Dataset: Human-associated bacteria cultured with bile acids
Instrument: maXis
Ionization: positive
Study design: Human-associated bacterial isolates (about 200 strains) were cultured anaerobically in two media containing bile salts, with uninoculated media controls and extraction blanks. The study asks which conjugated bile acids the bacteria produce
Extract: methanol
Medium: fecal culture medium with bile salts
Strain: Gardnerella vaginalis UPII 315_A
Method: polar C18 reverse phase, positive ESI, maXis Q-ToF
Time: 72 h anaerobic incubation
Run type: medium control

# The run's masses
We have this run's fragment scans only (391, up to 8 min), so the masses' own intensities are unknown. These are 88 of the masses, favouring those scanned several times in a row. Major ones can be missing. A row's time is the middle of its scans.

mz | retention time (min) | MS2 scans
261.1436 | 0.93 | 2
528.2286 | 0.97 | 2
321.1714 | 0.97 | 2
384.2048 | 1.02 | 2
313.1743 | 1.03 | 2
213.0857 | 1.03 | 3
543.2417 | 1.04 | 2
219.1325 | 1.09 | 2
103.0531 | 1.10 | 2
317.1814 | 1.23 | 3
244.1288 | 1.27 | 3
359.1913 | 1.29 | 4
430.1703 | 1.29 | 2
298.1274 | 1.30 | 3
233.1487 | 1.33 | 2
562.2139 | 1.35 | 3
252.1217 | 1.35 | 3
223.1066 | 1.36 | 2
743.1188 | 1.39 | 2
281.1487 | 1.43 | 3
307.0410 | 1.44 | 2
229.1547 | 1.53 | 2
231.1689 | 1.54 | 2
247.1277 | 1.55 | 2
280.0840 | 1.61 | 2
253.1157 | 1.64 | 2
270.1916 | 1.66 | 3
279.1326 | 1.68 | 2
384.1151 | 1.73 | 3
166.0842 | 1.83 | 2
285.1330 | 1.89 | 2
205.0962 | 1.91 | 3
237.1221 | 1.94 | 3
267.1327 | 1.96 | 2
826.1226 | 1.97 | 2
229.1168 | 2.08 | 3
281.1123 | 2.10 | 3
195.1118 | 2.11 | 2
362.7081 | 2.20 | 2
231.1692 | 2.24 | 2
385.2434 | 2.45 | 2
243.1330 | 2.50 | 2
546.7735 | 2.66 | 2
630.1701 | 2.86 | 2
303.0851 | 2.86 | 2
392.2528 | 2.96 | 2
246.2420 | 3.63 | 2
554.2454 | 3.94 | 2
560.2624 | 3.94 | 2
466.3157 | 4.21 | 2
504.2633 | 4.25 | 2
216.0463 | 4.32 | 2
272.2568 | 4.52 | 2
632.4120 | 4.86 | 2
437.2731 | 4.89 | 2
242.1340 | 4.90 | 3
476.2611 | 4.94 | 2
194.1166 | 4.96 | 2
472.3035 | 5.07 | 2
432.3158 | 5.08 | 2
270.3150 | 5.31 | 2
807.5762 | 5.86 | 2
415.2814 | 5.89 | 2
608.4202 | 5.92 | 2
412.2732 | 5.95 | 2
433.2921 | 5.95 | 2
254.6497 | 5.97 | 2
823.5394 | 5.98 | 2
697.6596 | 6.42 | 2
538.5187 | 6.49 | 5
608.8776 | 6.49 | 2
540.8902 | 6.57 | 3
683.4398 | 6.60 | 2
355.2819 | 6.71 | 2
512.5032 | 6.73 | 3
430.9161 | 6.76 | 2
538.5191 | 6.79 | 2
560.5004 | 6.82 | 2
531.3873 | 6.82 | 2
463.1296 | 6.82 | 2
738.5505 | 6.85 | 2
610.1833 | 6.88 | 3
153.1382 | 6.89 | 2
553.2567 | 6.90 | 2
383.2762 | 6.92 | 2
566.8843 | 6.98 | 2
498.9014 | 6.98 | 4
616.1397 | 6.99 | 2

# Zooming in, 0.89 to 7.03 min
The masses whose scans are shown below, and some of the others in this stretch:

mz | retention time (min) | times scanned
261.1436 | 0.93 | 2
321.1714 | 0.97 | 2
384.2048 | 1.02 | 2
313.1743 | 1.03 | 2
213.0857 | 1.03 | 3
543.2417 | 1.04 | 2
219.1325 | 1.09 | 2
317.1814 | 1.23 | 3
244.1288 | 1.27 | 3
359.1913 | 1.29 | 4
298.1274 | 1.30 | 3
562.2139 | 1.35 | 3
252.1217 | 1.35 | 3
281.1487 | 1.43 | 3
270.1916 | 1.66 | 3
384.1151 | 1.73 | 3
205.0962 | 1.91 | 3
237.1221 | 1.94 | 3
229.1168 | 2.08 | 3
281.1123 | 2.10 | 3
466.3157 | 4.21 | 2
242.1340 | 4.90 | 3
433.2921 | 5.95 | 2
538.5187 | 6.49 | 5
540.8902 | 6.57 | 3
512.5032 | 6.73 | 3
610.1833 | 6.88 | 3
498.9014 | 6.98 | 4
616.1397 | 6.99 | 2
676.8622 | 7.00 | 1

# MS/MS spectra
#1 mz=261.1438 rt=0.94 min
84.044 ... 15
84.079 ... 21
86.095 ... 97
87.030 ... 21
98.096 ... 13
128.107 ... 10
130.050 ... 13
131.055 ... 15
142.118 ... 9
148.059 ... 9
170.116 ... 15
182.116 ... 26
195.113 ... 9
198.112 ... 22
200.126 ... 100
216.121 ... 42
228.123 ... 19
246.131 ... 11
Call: Composition C11H21N2O5+; not identified further. A better scan would help confirm this. Some main peaks are unassigned, so the spectrum may be mixed.

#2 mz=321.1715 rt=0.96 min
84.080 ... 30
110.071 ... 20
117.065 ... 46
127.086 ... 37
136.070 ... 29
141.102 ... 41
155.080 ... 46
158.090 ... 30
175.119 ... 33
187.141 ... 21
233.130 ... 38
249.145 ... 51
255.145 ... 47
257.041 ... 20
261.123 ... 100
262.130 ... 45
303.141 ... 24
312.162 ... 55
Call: By mass alone: 117.065 C4H9N2O2+, 110.071 C5H8N3+, 84.080 C5H10N+. Commonly read as 110.071 (histidine immonium), 84.080 (lysine or pipecolate immonium), though other structures fit.

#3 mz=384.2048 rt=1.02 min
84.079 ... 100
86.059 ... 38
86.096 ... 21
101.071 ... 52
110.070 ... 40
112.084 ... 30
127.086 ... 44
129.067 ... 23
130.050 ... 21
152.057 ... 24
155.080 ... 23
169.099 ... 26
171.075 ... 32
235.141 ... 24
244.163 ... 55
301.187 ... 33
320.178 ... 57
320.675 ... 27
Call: By mass alone: 130.050 C5H8NO3+, 101.071 C4H9N2O+, 86.096 C5H12N+. Commonly read as 86.096 (leucine or isoleucine immonium), though other structures fit.

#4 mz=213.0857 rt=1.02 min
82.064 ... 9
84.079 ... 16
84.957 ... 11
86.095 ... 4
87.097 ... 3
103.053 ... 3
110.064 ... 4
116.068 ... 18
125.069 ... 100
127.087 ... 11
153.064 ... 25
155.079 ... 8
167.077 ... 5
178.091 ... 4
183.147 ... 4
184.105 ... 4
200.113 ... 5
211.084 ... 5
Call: Losses from the precursor: C2H4O2 to 153.064. Best ion formula, uncertain: C9H13N2O4+. A better scan would help confirm this.

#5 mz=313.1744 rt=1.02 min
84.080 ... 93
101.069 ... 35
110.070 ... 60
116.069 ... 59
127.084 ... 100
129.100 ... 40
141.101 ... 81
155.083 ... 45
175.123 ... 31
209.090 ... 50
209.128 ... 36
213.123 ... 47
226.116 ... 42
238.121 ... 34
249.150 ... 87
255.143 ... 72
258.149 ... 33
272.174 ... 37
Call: By mass alone: 110.070 C5H8N3+. Commonly read as 110.070 (histidine immonium), though other structures fit.

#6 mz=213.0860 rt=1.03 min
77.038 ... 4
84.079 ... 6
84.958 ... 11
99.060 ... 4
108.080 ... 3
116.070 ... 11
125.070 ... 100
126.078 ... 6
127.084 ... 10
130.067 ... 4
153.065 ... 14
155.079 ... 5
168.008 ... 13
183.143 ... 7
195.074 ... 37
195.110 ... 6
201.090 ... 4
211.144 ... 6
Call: Losses from the precursor: H2O to 195.074, C2H4O2 to 153.065. Composition C9H13N2O4+; not identified further. A better scan would help confirm this.

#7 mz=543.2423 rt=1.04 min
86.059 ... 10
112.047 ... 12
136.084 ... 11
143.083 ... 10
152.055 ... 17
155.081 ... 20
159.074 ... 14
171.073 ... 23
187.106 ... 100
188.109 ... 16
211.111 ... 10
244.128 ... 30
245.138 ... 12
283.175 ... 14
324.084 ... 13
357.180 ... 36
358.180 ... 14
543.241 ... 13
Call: Likely formula C22H34N6O10 ([M+H]+, ion C22H35N6O10+). A better scan would help confirm this. Confidence 0.83.

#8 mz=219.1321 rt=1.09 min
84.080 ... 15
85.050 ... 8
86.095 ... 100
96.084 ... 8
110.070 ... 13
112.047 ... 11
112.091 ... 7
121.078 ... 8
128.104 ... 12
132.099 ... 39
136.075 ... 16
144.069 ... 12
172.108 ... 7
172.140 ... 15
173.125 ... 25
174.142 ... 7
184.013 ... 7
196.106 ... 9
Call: By mass alone: 172.108 C7H14N3O2+, 110.070 C5H8N3+.

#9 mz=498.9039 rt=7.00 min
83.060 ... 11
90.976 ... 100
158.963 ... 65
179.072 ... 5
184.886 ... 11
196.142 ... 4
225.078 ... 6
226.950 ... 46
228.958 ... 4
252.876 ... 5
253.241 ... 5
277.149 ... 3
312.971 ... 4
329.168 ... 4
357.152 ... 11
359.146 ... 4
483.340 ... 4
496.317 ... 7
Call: Likely salt cluster ion. Confidence 0.96.

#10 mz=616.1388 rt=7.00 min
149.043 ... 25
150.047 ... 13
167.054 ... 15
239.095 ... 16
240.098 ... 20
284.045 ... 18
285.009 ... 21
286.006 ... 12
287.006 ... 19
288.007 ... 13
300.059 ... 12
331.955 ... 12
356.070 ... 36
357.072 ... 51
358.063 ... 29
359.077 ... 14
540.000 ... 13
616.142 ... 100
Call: Candidate ion formulas, none certain: C20H31N3O17P+ 0.33.

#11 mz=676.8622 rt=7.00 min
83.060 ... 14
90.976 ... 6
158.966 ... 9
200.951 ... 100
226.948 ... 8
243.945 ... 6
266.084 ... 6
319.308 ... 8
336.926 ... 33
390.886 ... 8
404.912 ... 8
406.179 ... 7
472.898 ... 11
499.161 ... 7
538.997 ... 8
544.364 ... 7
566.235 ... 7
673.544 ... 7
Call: Likely inorganic or metal-containing ion. A better scan would help confirm this. Confidence 0.78.

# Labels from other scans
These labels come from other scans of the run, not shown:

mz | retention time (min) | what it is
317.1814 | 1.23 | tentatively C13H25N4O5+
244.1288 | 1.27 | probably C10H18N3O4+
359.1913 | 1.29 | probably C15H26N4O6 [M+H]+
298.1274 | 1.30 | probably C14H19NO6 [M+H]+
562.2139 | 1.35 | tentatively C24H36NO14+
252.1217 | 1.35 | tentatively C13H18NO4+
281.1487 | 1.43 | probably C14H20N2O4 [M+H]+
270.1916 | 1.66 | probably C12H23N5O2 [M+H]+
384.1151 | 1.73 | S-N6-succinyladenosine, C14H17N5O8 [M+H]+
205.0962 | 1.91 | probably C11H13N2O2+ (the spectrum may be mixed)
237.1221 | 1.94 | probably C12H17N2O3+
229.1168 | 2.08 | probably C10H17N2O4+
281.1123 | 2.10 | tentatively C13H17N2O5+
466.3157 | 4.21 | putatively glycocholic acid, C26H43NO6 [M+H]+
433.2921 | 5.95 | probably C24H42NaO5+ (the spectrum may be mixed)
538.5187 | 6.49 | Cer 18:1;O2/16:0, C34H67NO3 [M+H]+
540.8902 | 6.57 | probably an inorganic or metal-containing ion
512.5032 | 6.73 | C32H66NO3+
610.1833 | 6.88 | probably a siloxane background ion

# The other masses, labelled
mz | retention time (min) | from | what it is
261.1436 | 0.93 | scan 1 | probably C11H21N2O5+ (the spectrum may be mixed)
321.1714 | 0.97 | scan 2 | unlabelled
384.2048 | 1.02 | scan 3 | unlabelled
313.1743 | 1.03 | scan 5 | unlabelled
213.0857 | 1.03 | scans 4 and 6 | tentatively C9H13N2O4+
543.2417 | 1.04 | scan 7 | probably C22H34N6O10 [M+H]+
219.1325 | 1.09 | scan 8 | unlabelled
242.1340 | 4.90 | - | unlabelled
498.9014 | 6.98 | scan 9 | probably a salt cluster ion
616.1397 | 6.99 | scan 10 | unlabelled
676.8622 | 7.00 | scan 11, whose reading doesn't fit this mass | unlabelled